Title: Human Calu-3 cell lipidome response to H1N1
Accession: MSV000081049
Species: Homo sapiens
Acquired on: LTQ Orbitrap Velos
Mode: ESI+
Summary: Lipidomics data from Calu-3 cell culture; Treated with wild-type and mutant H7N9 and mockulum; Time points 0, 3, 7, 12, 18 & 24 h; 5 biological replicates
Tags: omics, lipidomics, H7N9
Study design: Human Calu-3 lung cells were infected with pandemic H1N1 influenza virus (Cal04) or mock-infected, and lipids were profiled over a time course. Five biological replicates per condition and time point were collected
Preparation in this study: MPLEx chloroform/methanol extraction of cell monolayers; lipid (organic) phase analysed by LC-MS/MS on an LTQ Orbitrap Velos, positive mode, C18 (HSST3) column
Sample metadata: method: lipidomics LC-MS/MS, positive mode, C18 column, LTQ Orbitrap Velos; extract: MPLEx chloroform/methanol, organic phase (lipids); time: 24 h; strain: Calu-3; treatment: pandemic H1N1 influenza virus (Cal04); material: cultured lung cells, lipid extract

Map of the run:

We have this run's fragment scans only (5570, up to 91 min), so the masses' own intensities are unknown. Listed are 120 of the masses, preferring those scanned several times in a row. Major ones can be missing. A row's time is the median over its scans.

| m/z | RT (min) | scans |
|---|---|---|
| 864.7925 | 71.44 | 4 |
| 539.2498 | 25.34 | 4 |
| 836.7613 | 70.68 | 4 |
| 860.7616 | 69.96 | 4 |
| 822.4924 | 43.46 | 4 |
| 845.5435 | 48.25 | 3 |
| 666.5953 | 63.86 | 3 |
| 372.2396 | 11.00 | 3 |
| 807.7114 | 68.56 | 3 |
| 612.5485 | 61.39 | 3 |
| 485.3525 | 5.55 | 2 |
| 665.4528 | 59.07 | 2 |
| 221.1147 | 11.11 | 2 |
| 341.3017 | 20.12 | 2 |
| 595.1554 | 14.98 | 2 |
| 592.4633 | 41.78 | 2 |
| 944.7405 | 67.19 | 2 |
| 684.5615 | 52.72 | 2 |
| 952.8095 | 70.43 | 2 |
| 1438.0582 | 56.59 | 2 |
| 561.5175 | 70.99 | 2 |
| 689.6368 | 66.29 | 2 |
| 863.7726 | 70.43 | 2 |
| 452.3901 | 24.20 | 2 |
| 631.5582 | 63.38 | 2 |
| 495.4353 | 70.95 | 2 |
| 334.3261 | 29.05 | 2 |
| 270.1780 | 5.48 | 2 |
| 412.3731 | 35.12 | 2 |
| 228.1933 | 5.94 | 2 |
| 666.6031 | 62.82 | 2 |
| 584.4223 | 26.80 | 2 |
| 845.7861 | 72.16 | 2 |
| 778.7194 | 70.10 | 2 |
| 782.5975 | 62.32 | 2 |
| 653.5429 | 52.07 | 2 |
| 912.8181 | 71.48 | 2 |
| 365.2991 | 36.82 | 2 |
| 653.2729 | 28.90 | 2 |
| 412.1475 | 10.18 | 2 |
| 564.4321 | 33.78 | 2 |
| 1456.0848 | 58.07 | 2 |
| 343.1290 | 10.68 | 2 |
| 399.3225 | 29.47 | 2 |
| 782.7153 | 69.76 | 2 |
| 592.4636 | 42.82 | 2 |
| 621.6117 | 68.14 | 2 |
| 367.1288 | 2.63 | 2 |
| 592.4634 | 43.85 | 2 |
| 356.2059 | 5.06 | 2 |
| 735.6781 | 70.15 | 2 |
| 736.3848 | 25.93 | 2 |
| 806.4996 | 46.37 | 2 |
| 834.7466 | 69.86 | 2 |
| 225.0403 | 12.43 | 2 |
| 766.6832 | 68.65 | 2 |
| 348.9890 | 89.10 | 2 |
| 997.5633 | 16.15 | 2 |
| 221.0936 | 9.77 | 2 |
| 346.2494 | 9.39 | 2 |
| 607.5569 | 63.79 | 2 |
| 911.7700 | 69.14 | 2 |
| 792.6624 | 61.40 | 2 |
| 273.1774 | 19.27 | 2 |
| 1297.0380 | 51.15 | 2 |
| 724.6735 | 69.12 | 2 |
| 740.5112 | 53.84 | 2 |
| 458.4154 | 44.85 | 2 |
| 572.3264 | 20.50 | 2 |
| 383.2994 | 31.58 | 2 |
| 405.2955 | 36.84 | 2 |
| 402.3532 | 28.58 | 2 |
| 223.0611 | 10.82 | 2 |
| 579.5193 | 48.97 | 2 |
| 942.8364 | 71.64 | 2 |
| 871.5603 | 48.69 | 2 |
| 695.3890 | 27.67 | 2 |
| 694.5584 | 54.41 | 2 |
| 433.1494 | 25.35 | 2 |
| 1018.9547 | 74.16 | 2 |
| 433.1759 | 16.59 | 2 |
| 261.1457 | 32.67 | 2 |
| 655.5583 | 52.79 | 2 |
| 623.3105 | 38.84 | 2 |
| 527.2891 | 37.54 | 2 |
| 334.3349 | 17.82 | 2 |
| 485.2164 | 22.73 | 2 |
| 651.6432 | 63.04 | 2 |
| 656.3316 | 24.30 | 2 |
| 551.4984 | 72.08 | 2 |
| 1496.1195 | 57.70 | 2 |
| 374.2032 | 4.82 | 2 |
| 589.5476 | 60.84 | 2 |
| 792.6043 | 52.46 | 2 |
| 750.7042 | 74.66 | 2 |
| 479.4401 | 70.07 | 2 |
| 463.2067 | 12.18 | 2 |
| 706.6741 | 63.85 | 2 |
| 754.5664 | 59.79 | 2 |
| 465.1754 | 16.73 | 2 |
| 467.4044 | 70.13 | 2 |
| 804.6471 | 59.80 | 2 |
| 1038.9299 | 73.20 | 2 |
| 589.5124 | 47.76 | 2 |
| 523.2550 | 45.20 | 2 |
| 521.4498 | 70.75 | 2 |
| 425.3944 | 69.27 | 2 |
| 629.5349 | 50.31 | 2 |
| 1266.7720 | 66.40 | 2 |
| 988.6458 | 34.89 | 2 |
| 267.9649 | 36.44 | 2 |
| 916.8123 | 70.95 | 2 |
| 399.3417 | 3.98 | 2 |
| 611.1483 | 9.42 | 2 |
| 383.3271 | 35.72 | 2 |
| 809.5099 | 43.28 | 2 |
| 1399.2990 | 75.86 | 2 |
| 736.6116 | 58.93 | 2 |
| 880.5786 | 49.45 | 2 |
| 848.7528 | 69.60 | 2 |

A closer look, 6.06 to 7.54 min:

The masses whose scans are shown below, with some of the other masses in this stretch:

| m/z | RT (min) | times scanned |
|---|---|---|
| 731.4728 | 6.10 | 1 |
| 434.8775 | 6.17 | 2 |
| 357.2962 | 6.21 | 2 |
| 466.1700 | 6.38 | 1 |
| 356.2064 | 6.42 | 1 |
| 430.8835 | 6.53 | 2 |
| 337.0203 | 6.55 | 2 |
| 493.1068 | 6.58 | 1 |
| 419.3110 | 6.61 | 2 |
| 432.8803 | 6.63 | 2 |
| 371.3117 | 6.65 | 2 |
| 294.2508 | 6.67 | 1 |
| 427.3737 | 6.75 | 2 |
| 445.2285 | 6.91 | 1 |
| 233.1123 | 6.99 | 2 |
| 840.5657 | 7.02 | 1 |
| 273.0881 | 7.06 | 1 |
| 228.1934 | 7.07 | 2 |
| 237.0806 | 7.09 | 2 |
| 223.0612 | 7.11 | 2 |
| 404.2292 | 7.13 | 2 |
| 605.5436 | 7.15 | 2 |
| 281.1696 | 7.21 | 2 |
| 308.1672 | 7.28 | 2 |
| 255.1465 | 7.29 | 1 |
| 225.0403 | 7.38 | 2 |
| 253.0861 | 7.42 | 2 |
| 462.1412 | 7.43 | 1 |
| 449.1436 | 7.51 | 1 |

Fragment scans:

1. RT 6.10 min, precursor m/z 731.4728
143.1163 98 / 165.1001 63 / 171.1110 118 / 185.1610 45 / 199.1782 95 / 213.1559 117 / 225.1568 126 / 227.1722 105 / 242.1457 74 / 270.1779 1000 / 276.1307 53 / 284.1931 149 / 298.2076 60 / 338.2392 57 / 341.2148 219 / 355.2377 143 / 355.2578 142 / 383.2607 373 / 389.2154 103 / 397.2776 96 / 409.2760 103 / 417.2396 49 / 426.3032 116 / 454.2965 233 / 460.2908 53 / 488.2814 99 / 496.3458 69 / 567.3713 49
Low-mass fragments fit 171.1110 C8H15N2O2+, 165.1001 C9H13N2O+, 143.1163 C7H15N2O+. No formula scored well. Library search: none.

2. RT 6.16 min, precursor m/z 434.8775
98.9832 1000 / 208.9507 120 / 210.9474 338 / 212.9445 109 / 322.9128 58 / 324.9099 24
Reads as inorganic or metal-containing ion. Estimated probability 0.80.

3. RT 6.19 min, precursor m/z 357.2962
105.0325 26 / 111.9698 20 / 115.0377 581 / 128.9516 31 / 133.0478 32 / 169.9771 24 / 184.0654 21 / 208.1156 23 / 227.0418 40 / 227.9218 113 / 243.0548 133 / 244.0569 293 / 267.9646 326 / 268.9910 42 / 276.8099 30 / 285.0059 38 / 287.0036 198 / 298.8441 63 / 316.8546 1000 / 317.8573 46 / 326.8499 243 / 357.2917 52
Tentative composition C21H41O4+. Some main peaks are unassigned, so the spectrum may be mixed.

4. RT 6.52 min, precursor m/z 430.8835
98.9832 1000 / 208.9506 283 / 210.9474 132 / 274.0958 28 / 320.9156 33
Reads as inorganic or metal-containing ion. Estimated probability 0.80.

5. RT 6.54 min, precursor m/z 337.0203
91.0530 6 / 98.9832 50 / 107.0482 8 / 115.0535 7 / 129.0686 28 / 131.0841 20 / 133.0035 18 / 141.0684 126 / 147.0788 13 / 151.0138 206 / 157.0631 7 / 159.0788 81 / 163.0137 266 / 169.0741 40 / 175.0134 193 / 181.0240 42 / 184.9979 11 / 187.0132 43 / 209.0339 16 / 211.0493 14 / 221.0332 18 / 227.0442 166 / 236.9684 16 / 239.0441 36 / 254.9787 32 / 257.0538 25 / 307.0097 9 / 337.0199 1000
Reads as calcium adduct ion (CaC13H13O8+). Estimated probability 0.56.

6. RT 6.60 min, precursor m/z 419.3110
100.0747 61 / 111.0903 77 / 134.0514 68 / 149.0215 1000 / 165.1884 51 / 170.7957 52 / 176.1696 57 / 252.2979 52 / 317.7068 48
Low-mass fragments fit 111.0903 C6H11N2+, 100.0747 C5H10NO+. Ranked ion formulas (unconfirmed): C26H43O4+, score 0.35. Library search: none.

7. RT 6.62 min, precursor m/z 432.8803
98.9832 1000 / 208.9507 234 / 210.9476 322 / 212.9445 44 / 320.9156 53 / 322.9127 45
Reads as inorganic or metal-containing ion. Estimated probability 0.80.

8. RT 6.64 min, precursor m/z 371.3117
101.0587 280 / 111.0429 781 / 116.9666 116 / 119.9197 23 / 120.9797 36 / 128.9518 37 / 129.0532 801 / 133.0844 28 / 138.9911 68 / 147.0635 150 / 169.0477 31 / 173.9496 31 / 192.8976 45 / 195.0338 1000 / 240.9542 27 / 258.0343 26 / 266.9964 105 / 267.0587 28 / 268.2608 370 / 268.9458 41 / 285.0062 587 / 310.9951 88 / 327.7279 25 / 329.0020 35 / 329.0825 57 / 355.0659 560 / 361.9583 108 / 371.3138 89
The ion is C22H43O4+.

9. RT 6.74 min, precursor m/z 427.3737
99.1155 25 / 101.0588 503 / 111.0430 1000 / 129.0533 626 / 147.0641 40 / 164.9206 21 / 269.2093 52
Likely formula C26H50O4 ([M+H]+, ion C26H51O4+). Estimated probability 0.99. Class: Fatty Acyls.
Peak formulas, by exact mass: 147.0641 C6H11O4+; 129.0533 C6H9O3+; 111.0430 C6H7O2+; 101.0588 C5H9O2+
Ranked candidates for C26H50O4 [M+H]+: bis(8-methylnonyl) hexanedioate, CC(C)CCCCCCCOC(=O)CCCCC(=O)OCCCCCCCC(C)C (0.21); didecyl hexanedioate, CCCCCCCCCCOC(=O)CCCCC(=O)OCCCCCCCCCC (0.08); bis(5-methyl-2-propan-2-ylhexyl) hexanedioate, CC(C)CCC(COC(=O)CCCCC(=O)OCC(CCC(C)C)C(C)C)C(C)C (0.03); something else (0.68)

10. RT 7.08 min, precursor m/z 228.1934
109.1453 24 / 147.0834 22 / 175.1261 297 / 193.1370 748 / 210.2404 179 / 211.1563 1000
The ion is C13H26NO2+. This scan alone may not settle the call. Some main peaks are unassigned, so the spectrum may be mixed.

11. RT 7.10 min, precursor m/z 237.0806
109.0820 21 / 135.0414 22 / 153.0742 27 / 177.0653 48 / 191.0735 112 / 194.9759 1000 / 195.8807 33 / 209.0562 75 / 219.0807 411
Reads as inorganic or metal-containing ion. This scan alone may not settle the call. Estimated probability 0.91.

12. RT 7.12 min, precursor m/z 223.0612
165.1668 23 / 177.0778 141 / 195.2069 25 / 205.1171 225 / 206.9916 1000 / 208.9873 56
Reads as siloxane background ion. This scan alone may not settle the call. Estimated probability 0.93.

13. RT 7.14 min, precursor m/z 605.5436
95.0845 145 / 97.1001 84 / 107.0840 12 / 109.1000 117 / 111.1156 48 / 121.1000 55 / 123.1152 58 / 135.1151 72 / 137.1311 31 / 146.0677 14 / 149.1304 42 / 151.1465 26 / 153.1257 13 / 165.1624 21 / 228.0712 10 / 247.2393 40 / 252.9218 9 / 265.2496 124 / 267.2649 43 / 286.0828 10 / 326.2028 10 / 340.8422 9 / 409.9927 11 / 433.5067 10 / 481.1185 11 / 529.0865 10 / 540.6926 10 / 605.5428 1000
Likely formula C39H74O5 ([M+H-H2O]+, ion C39H73O4+). Estimated probability 0.92. Class: Glycerolipids.
Peak formulas, by exact mass: 605.5428 C39H73O4+ (precursor); 267.2649 C18H35O+; 265.2496 C18H33O+; 247.2393 C18H31+; 165.1624 C12H21+; 153.1257 C10H17O+; 151.1465 C11H19+; 149.1304 C11H17+; 137.1311 C10H17+; 135.1151 C10H15+; 123.1152 C9H15+; 121.1000 C9H13+; 111.1156 C8H15+; 109.1000 C8H13+; 107.0840 C8H11+; 97.1001 C7H13+; 95.0845 C7H11+

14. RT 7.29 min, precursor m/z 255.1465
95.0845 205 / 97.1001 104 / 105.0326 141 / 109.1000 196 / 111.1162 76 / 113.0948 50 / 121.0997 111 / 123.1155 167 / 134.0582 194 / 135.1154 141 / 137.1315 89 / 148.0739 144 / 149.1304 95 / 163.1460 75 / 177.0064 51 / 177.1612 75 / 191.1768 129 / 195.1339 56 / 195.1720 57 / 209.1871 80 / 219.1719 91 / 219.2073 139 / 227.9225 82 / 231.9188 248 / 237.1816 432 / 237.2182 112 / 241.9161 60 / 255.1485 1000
Low-mass fragments fit 163.1460 C12H19+, 149.1304 C11H17+, 137.1315 C10H17+, 135.1154 C10H15+, 134.0582 C8H8NO+, 123.1155 C9H15+, 121.0997 C9H13+, 113.0948 C7H13O+, 109.1000 C8H13+, 97.1001 C7H13+, 95.0845 C7H11+. No formula scored well. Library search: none.

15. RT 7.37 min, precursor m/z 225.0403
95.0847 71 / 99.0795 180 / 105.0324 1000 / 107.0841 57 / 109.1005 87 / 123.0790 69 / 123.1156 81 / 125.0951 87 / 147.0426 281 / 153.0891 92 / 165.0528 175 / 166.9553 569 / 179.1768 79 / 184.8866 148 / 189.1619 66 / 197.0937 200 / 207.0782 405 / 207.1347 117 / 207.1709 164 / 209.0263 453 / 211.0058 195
Low-mass fragments fit 99.0795 C6H11O+. No formula scored well. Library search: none.

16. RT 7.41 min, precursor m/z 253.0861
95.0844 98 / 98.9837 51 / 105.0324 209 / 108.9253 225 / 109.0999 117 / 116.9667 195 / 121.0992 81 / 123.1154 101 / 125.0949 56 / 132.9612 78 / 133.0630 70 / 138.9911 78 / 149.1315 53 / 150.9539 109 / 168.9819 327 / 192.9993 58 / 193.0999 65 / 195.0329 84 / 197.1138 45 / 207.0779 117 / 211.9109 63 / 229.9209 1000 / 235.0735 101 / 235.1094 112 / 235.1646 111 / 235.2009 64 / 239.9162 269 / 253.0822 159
Low-mass fragments fit 133.0630 C9H9O+, 123.1154 C9H15+, 109.0999 C8H13+, 95.0844 C7H11+. No formula scored well. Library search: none.

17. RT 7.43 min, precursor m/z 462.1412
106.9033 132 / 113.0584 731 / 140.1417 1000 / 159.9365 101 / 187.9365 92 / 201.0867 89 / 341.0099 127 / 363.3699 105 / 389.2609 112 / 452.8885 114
Low-mass fragments fit 140.1417 C9H18N+, 113.0584 C6H9O2+. No formula scored well. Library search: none.

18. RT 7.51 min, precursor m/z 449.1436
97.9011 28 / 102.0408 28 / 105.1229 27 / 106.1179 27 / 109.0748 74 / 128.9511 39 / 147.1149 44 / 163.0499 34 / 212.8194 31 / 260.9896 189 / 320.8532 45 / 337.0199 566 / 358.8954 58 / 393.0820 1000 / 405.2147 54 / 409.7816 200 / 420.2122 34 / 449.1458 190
Mass differences fit C4H8 to 393.0820. Low-mass fragments fit 109.0748 C6H9N2+. No formula scored well. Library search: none.

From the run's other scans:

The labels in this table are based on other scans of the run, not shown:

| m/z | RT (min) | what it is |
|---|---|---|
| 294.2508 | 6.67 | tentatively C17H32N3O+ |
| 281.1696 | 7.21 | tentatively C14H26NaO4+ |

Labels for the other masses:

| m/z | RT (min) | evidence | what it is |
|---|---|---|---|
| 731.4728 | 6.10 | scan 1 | unknown |
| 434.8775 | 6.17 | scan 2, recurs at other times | probably an inorganic or metal-containing ion (perhaps background, or a peak's tail) |
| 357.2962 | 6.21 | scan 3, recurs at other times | tentatively C21H41O4+ (the spectrum may be mixed) (perhaps background, or a peak's tail) |
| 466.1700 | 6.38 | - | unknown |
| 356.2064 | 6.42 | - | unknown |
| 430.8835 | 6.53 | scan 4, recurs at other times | probably an inorganic or metal-containing ion (perhaps background, or a peak's tail) |
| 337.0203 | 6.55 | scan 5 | probably a calcium adduct ion |
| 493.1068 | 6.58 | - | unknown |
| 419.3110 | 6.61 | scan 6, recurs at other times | unknown (perhaps background, or a peak's tail) |
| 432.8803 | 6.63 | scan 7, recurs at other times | probably an inorganic or metal-containing ion (perhaps background, or a peak's tail) |
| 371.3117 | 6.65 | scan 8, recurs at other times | probably C22H43O4+ (perhaps background, or a peak's tail) |
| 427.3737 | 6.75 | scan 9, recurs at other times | probably C26H50O4 [M+H]+ (perhaps background, or a peak's tail) |
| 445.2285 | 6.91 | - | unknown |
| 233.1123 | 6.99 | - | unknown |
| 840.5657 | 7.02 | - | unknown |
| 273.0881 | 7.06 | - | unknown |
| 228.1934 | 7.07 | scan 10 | probably C13H26NO2+ (the spectrum may be mixed) |
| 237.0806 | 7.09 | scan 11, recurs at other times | probably an inorganic or metal-containing ion (perhaps background, or a peak's tail) |
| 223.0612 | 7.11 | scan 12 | probably a siloxane background ion |
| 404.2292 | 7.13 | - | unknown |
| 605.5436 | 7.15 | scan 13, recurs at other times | probably C39H74O5 [M+H-H2O]+ (perhaps background, or a peak's tail) |
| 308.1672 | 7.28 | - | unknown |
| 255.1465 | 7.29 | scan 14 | unknown |
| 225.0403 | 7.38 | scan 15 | unknown |
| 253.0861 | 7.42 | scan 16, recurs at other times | unknown (perhaps background, or a peak's tail) |
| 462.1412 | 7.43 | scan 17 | unknown |
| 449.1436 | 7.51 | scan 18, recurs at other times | unknown (perhaps background, or a peak's tail) |